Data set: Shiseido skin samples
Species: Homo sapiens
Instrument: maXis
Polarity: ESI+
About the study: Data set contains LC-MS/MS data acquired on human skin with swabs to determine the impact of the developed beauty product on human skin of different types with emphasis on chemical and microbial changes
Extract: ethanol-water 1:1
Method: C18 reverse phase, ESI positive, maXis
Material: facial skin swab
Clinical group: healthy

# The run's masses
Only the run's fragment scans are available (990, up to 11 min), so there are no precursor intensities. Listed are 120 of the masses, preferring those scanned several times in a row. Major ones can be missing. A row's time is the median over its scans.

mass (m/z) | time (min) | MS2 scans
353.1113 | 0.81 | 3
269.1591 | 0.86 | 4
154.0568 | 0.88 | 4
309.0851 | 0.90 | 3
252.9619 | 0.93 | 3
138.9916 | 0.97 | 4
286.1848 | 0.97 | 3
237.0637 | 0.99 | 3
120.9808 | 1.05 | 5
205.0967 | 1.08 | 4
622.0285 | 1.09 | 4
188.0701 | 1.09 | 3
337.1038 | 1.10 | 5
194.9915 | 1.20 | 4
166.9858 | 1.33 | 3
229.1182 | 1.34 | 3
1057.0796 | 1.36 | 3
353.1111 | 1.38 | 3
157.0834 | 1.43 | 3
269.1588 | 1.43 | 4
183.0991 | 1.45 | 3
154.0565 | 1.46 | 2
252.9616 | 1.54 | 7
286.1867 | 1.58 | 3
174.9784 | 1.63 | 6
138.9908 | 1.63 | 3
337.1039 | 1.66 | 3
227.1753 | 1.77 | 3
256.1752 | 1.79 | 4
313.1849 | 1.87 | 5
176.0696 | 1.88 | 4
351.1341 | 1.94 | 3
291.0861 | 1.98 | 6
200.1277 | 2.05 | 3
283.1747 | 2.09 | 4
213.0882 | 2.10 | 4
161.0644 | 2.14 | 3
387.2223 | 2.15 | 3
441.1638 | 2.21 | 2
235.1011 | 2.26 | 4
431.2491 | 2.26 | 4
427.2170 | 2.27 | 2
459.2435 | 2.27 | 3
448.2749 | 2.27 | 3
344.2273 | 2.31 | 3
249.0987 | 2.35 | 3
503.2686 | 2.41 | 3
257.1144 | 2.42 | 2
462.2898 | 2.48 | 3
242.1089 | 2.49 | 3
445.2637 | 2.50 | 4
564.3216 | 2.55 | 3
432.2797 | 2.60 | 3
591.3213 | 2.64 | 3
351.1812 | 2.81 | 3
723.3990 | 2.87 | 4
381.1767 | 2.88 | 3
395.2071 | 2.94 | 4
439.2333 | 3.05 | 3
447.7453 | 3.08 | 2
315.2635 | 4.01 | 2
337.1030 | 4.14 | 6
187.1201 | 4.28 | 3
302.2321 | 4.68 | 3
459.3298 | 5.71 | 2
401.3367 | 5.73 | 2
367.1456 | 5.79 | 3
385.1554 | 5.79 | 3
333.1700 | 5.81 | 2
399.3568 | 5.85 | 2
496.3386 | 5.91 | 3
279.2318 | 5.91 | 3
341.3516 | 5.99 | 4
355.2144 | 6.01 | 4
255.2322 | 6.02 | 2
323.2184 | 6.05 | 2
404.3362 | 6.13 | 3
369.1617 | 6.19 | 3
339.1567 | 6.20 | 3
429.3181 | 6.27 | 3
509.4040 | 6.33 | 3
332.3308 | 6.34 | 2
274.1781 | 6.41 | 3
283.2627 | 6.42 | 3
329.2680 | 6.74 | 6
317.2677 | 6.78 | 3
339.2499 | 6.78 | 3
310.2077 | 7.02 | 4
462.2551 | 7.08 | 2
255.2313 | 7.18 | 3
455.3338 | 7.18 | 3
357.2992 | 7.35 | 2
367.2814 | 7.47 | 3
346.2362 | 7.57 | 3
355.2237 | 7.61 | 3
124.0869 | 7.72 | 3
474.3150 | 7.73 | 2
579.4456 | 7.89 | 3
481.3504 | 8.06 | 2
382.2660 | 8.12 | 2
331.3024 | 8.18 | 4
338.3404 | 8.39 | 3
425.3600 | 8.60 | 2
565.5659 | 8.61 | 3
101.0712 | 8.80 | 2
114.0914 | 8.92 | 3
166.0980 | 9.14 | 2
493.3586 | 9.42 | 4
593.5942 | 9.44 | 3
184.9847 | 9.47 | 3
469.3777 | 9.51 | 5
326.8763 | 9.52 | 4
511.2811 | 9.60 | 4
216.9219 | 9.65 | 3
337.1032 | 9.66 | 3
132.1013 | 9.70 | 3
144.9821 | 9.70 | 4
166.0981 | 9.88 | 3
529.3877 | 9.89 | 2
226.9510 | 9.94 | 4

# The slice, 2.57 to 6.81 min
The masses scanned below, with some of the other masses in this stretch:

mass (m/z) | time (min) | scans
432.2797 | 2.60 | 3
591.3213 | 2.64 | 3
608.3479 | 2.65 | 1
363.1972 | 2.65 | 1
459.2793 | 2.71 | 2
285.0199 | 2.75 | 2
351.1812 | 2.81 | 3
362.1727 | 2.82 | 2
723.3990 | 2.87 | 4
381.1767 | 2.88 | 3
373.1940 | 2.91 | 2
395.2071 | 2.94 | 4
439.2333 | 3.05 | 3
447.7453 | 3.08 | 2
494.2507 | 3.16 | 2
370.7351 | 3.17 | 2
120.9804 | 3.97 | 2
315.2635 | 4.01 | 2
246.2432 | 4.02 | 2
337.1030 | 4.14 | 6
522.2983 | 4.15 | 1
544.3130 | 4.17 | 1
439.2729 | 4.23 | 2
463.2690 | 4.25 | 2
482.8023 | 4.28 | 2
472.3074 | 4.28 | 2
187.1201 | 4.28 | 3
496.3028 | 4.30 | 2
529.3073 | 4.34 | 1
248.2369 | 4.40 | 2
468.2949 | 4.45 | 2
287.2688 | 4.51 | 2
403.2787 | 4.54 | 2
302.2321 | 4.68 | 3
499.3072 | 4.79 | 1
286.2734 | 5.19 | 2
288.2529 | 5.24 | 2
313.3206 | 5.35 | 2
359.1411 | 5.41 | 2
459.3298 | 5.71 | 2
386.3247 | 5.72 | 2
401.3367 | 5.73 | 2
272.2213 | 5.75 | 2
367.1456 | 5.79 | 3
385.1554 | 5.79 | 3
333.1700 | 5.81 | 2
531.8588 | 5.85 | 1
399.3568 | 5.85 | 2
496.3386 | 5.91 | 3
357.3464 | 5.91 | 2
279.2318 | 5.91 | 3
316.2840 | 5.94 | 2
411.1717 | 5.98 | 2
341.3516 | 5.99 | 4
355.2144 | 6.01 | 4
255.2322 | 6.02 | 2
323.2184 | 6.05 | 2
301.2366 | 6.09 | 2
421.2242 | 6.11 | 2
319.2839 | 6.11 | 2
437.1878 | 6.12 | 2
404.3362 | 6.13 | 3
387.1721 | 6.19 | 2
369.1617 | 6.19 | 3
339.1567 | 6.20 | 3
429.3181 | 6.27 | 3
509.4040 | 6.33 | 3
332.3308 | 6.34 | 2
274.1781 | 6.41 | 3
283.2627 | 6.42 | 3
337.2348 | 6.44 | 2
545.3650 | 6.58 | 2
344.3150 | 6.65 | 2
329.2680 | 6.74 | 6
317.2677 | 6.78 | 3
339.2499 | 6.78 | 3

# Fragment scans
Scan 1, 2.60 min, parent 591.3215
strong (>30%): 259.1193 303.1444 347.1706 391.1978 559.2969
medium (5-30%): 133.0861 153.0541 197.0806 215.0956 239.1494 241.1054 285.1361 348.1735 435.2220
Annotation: Neutral losses: CH4O to 559.2969.

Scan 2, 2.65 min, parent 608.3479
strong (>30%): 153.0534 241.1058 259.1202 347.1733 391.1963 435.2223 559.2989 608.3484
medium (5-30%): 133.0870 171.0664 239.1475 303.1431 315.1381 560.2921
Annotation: Ranked ion formulas (unconfirmed): C29H54NO10S+, score 0.29.

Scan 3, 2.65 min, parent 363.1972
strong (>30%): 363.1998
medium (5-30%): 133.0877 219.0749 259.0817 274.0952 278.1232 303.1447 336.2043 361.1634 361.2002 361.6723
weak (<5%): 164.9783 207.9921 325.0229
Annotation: The ion is C15H32NaO8+. Another ion of the same compound would help confirm this.

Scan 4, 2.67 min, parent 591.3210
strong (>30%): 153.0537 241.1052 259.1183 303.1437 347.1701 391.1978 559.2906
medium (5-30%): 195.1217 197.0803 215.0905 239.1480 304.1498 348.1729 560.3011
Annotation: Neutral losses: CH4O to 559.2906. Ranked ion formulas (unconfirmed): C32H47O10+, score 0.12.

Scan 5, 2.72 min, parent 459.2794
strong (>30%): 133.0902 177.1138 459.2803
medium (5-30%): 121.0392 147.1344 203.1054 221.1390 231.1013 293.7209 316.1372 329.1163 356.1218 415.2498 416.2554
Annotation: The ion is C20H43O11+. A better scan would help confirm this.

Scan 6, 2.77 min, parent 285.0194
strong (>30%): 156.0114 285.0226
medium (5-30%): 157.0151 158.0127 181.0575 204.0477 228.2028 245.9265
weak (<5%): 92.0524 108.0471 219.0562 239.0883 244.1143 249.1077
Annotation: [M+H]+ of C10H9ClN4O2S, probably Sulfachloropyridazine, Nc1ccc(S(=O)(=O)Nc2ccc(Cl)nn2)cc1. Confidence 0.77. Likely class: Benzene and substituted derivatives. A better scan would help confirm this.
Fragment ions: 156.0114 = C6H6NO2S+ (piece *S(=O)(=O)c1ccc(N)cc1); 158.0127 = C5H5ClN3O+ loss of C5H5NOS; 285.0226 = precursor
Candidates for C10H9ClN4O2S [M+H]+, with the chance of each: Sulfachloropyridazine, Nc1ccc(S(=O)(=O)Nc2ccc(Cl)nn2)cc1, p=77%; Sulfaclozine, Nc1ccc(S(=O)(=O)Nc2cncc(Cl)n2)cc1, p=10%; something else, p=13%

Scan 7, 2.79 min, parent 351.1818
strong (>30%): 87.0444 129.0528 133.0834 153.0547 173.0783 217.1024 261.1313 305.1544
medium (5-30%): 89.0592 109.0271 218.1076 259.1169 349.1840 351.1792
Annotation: Fragments with one fitting formula: 89.0592 C4H9O2+, 87.0444 C4H7O2+.

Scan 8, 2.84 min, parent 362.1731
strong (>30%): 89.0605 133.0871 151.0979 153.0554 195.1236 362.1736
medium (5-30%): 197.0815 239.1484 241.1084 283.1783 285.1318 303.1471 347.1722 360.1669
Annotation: Fragments with one fitting formula: 89.0605 C4H9O2+.

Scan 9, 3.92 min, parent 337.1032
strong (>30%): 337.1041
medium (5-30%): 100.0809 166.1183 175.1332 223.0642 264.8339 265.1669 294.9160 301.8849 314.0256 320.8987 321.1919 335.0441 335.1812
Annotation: Not annotated.

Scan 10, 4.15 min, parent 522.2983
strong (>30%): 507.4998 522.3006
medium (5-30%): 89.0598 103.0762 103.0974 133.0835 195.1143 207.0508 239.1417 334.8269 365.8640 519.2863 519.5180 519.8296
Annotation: Fragments with one fitting formula: 103.0974 C3H11N4+, 89.0598 C4H9O2+.

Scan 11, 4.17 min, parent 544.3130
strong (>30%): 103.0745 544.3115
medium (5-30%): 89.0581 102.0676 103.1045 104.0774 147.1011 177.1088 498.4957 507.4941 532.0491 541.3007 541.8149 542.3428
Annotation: Fragments with one fitting formula: 89.0581 C4H9O2+.

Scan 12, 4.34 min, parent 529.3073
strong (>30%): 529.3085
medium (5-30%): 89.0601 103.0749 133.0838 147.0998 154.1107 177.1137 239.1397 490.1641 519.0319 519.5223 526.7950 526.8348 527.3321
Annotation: Fragments with one fitting formula: 89.0601 C4H9O2+.

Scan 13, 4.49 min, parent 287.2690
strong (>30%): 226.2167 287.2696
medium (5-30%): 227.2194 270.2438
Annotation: C16H35N2O2+; most likely C16H34N2O2 as [M+H]+. No structure assigned. Confidence 0.99.
Fragment ions: 226.2167 = C14H28NO+ loss of C2H7NO; 270.2438 = C16H32NO2+ loss of NH3; 287.2696 = precursor
Candidates for C16H34N2O2 [M+H]+, with the chance of each: N-[2-(2-hydroxyethylamino)ethyl]dodecanamide, CCCCCCCCCCCC(=O)NCCNCCO, p=47%; N-(2-aminoethyl)-N-(2-hydroxyethyl)dodecanamide, CCCCCCCCCCCC(=O)N(CCN)CCO, p=5%; something else, p=48%

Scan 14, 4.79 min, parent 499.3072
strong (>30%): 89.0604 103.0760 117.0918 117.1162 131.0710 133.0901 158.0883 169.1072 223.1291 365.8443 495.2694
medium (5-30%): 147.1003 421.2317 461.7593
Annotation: Fragments with one fitting formula: 89.0604 C4H9O2+.

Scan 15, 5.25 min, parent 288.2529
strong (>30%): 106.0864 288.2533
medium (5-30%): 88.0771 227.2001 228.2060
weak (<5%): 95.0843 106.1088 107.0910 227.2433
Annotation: [M+H]+ of C16H33NO3: Lauryl diethanolamide, CCCCCCCCCCCC(=O)N(CCO)CCO, or an isomer much like it. Confidence 0.97. Likely class: Fatty Acyls.
Fragment ions: 88.0771 = C4H10NO+; 106.0864 = C4H12NO2+ loss of C12H22O; 227.2001 = C14H27O2+ loss of C2H7NO; 288.2533 = precursor
Candidates for C16H33NO3 [M+H]+, with the chance of each: Lauryl diethanolamide, CCCCCCCCCCCC(=O)N(CCO)CCO, p=16%; something else, p=84%

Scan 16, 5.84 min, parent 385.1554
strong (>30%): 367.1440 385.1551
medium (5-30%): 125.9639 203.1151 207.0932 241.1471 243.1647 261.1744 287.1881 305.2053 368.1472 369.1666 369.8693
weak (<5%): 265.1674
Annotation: Neutral losses: H2O to 367.1440. Ranked ion formulas (unconfirmed): C16H25N4O5S+, score 0.12.

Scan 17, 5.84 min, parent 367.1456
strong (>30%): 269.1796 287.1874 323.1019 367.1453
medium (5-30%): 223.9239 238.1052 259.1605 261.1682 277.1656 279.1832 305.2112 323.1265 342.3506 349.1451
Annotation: Neutral losses: SO3 to 287.1874, C5H7NO3 to 238.1052.

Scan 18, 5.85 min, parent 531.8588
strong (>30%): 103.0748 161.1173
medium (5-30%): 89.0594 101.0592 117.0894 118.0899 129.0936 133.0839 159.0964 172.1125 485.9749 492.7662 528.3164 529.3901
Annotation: Fragments with one fitting formula: 89.0594 C4H9O2+.

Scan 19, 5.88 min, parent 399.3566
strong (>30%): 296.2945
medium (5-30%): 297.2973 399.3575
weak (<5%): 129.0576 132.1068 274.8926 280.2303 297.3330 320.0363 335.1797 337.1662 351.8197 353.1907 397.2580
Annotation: [M+H]+ of C23H46N2O3; probably pendecamaine, CCCCCCCCCCCCCCCC(=O)NCCC[N+](C)(C)CC(=O)[O-] or a near isomer. A better scan would help confirm this. Confidence 0.76.
Fragment ions: 296.2945 = C19H38NO+ loss of C4H9NO2; 399.3575 = precursor

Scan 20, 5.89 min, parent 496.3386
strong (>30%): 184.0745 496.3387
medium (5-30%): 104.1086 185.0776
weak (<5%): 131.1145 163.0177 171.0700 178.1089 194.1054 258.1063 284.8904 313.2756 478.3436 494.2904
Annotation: Fragments are those of a lysophosphatidylcholine. Mass fits LPC 16:0, C24H50NO7P, as [M+H]+.
Fragment ions: 104.1086 = C5H14NO+; 178.1089 = C7H16NO4+; 313.2756 = C19H37O3+ loss of C5H14NO4P; 496.3387 = precursor

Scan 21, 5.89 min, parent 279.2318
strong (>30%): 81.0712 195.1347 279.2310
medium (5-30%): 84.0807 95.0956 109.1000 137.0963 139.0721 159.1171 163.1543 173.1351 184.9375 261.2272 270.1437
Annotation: Fragments with one fitting formula: 81.0712 C6H9+.

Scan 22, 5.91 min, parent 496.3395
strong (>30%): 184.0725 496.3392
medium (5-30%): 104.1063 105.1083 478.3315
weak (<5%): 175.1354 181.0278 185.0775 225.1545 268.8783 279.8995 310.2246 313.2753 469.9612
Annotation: Fragments are those of a lysophosphatidylcholine. Mass fits LPC 16:0, C24H50NO7P, as [M+H]+. Branching and the place of the chain on the backbone are not determined.
Fragment ions: 104.1063 = C5H14NO+; 184.0725 = C5H15NO4P+; 313.2753 = C19H37O3+ loss of C5H14NO4P; 478.3315 = C24H49NO6P+ loss of H2O; 496.3392 = precursor

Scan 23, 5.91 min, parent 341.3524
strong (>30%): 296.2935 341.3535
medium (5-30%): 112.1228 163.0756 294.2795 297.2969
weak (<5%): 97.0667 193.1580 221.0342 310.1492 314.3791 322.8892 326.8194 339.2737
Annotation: Ion formula probably C21H45N2O+. A better scan would help confirm this. Confidence 0.84.
Fragment ions: 97.0667 = C6H9O+; 296.2935 = C19H38NO+ loss of C2H7N; 341.3535 = precursor
Candidates for C21H44N2O [M+H]+, with the chance of each: N-[3-(dimethylamino)propyl]hexadecanamide, CCCCCCCCCCCCCCCC(=O)NCCCN(C)C, p=29%; N-[2-(dimethylamino)ethyl]heptadecanamide, CCCCCCCCCCCCCCCCC(=O)NCCN(C)C, p=10%; N-[2-(dimethylamino)ethyl]-N-methylhexadecanamide, CCCCCCCCCCCCCCCC(=O)N(C)CCN(C)C, p=4%; something else, p=57%

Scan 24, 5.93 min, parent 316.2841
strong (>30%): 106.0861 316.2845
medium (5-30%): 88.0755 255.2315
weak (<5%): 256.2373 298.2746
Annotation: C18H38NO3+; most likely C18H37NO3 as [M+H]+. No structure assigned. Confidence 0.73.
Fragment ions: 88.0755 = C4H10NO+; 106.0861 = C4H12NO2+; 255.2315 = C16H31O2+ loss of C2H7NO; 298.2746 = C18H36NO2+ loss of H2O; 316.2845 = precursor

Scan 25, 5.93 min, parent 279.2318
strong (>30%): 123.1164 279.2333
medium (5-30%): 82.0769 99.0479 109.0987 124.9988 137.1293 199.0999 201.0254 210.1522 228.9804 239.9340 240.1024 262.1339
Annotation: The ion is C18H31O2+. A better scan would help confirm this. Some main peaks are unassigned, so the spectrum may be mixed.

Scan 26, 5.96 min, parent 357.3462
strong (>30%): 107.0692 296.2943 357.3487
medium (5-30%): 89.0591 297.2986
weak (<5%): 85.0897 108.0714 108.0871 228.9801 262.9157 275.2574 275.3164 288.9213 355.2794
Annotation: C21H45N2O2+; most likely C21H44N2O2 as [M+H]+. No structure assigned. A better scan would help confirm this. Confidence 0.88.
Fragment ions: 296.2943 = C19H38NO+ loss of C2H7NO; 357.3487 = precursor
Candidates for C21H44N2O2 [M+H]+, with the chance of each: 3-(hexadecanoylamino)-N,N-dimethylpropan-1-amine oxide, CCCCCCCCCCCCCCCC(=O)NCCC[N+](C)(C)[O-], p=39%; N-[3-(2-hydroxyethylamino)propyl]hexadecanamide, CCCCCCCCCCCCCCCC(=O)NCCCNCCO, p=3%; N-[2-(2-hydroxyethylamino)ethyl]heptadecanamide, CCCCCCCCCCCCCCCCC(=O)NCCNCCO, p=3%; something else, p=55%

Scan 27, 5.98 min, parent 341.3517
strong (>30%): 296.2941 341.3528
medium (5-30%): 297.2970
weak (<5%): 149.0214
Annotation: C21H45N2O+; most likely C21H44N2O as [M+H]+. No structure assigned. Confidence 0.91. Likely class: Fatty Acyls. A better scan would help confirm this.
Fragment ions: 296.2941 = C19H38NO+ loss of C2H7N; 341.3528 = precursor
Candidates for C21H44N2O [M+H]+, with the chance of each: N-[3-(dimethylamino)propyl]hexadecanamide, CCCCCCCCCCCCCCCC(=O)NCCCN(C)C, p=40%; N-[2-(dimethylamino)ethyl]heptadecanamide, CCCCCCCCCCCCCCCCC(=O)NCCN(C)C, p=5%; something else, p=55%

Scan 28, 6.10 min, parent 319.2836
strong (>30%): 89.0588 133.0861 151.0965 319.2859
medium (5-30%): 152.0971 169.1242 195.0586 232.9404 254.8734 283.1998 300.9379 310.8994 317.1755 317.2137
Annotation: C18H39O4+; most likely C18H38O4 as [M+H]+. No structure assigned. Confidence 0.97. Likely class: Organooxygen compounds.
Fragment ions: 151.0965 = C6H15O4+ loss of C12H24; 169.1242 = C10H17O2+; 319.2859 = precursor

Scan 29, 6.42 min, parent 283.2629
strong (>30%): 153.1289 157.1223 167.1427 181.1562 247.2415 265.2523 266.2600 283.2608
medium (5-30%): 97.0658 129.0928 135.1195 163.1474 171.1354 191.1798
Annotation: The ion is C18H35O2+. Confidence 0.99.
Fragment ions: 97.0658 = C6H9O+ loss of C12H26O; 129.0928 = C7H13O2+ loss of C11H22; 153.1289 = C10H17O+ loss of C8H18O; 157.1223 = C9H17O2+ loss of C9H18; 167.1427 = C11H19O+ loss of C7H16O; 247.2415 = C18H31+ loss of 2 H2O; 265.2523 = C18H33O+ loss of H2O; 283.2608 = precursor

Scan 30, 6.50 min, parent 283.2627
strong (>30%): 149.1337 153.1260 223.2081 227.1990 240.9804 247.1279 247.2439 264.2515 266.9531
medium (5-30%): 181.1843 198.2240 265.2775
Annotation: The ion is C18H35O2+. Confidence 0.90.
Fragment ions: 149.1337 = C11H17+; 153.1260 = C10H17O+ loss of C8H18O; 223.2081 = C15H27O+ loss of C3H8O; 227.1990 = C14H27O2+ loss of C4H8; 247.2439 = C18H31+ loss of 2 H2O

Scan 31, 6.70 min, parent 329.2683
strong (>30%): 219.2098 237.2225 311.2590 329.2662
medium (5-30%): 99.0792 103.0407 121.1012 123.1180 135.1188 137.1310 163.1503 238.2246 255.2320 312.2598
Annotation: The ion is C19H37O4+. Confidence 1.00.
Fragment ions: 99.0792 = C6H11O+; 103.0407 = C4H7O3+; 121.1012 = C9H13+; 123.1180 = C9H15+; 135.1188 = C10H15+; 137.1310 = C10H17+ loss of C9H20O4; 219.2098 = C16H27+; 237.2225 = C16H29O+ loss of C3H8O3; 255.2320 = C16H31O2+ loss of C3H6O2; 311.2590 = C19H35O3+ loss of H2O; 329.2662 = precursor

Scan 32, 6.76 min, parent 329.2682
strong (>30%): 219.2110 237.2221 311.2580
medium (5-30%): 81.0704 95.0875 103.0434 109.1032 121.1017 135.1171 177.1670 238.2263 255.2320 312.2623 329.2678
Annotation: The ion is C19H37O4+. Confidence 1.00.
Fragment ions: 81.0704 = C6H9+; 95.0875 = C7H11+; 109.1032 = C8H13+; 121.1017 = C9H13+; 135.1171 = C10H15+; 219.2110 = C16H27+; 237.2221 = C16H29O+ loss of C3H8O3; 255.2320 = C16H31O2+ loss of C3H6O2; 311.2580 = C19H35O3+ loss of H2O; 329.2678 = precursor

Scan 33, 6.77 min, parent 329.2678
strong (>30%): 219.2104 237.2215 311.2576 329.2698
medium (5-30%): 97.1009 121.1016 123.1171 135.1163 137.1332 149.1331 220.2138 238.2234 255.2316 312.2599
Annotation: The ion is C19H37O4+. Confidence 1.00.
Fragment ions: 97.1009 = C7H13+; 121.1016 = C9H13+; 123.1171 = C9H15+; 135.1163 = C10H15+; 137.1332 = C10H17+ loss of C9H20O4; 149.1331 = C11H17+; 219.2104 = C16H27+; 237.2215 = C16H29O+ loss of C3H8O3; 255.2316 = C16H31O2+ loss of C3H6O2; 311.2576 = C19H35O3+ loss of H2O; 329.2698 = precursor

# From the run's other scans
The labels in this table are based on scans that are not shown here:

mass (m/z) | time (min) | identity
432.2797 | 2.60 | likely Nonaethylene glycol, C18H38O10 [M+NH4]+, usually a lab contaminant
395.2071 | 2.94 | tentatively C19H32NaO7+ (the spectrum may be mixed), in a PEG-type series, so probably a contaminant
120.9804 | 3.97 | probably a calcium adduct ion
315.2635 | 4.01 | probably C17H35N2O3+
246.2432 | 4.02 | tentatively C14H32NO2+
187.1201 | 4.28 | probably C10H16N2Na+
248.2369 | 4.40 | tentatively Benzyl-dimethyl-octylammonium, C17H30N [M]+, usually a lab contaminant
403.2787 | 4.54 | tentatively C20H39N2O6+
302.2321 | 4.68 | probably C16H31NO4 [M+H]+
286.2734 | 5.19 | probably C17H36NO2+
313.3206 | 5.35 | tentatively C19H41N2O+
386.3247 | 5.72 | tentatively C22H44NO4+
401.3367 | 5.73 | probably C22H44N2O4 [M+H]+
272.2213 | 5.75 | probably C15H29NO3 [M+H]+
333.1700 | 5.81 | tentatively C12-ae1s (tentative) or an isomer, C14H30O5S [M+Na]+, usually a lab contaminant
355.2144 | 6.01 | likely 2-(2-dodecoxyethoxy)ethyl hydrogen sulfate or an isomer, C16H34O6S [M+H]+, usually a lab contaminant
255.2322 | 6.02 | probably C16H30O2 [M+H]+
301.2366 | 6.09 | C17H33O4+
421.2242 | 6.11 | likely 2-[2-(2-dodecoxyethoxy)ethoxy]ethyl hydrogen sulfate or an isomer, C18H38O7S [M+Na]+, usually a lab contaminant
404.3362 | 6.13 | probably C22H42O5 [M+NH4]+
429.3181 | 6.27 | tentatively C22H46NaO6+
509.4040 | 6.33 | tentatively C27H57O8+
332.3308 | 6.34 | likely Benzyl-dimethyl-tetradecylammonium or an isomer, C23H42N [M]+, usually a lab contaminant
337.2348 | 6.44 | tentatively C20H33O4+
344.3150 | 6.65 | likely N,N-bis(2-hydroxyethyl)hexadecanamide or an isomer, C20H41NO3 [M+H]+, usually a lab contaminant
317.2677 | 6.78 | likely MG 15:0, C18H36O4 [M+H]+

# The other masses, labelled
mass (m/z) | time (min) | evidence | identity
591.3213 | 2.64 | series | probably a PEG-type polymer or detergent, in a series 44.026 Da apart in neutral mass
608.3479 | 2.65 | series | probably a PEG-type polymer or detergent, in a series 44.026 Da apart in neutral mass
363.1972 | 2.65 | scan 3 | probably C15H32NaO8+
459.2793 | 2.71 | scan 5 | probably C20H43O11+, in a PEG-type series, so probably a contaminant
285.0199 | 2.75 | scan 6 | likely Sulfachloropyridazine, C10H9ClN4O2S [M+H]+, often an added standard
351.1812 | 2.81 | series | probably a PEG-type polymer or detergent, in a series 44.026 Da apart in neutral mass
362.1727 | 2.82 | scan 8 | unknown
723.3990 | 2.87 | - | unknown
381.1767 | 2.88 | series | probably a PEG-type polymer or detergent, in a series 44.026 Da apart in neutral mass
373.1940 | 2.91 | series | probably a PEG-type polymer or detergent, in a series 44.026 Da apart in neutral mass
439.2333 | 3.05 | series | probably a PEG-type polymer or detergent, in a series 44.026 Da apart in neutral mass
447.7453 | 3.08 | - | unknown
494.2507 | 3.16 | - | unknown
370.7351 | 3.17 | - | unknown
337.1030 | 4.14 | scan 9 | unknown
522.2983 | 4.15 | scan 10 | unknown
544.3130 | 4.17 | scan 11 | unknown
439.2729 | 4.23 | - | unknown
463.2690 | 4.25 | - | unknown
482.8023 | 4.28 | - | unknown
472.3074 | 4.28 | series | probably a PEG-type polymer or detergent, in a series 44.026 Da apart in neutral mass
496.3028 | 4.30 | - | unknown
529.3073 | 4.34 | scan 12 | unknown
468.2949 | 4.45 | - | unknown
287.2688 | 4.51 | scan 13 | probably C16H34N2O2 [M+H]+
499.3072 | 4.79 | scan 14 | unknown
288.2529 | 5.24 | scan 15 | Lauryl diethanolamide or an isomer, C16H33NO3 [M+H]+, usually a lab contaminant
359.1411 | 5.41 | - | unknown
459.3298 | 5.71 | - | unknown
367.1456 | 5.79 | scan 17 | unknown
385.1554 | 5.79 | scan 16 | unknown
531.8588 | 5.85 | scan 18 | unknown
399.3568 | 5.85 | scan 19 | likely pendecamaine or an isomer, C23H46N2O3 [M+H]+, usually a lab contaminant
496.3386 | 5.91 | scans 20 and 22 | LPC 16:0, C24H50NO7P [M+H]+
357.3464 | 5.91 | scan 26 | probably C21H44N2O2 [M+H]+
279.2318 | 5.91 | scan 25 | probably C18H31O2+ (the spectrum may be mixed)
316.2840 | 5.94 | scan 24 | probably C18H37NO3 [M+H]+
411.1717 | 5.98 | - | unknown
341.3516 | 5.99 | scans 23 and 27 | probably C21H44N2O [M+H]+
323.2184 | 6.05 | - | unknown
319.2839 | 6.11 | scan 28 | probably C18H38O4 [M+H]+
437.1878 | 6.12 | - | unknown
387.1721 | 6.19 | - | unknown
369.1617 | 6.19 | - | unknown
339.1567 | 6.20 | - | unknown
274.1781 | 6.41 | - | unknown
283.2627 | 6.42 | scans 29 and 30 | C18H35O2+
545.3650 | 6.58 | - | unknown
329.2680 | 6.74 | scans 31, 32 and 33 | C19H37O4+
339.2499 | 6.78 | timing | probably [M+Na]+ of the molecule that gives 317.2677 (likely MG 15:0)

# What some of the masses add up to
- At 6.78 min, 2 masses probably come from one molecule, likely MG 15:0 (C18H36O4): 317.2677 [M+H]+ and 339.2499 [M+Na]+.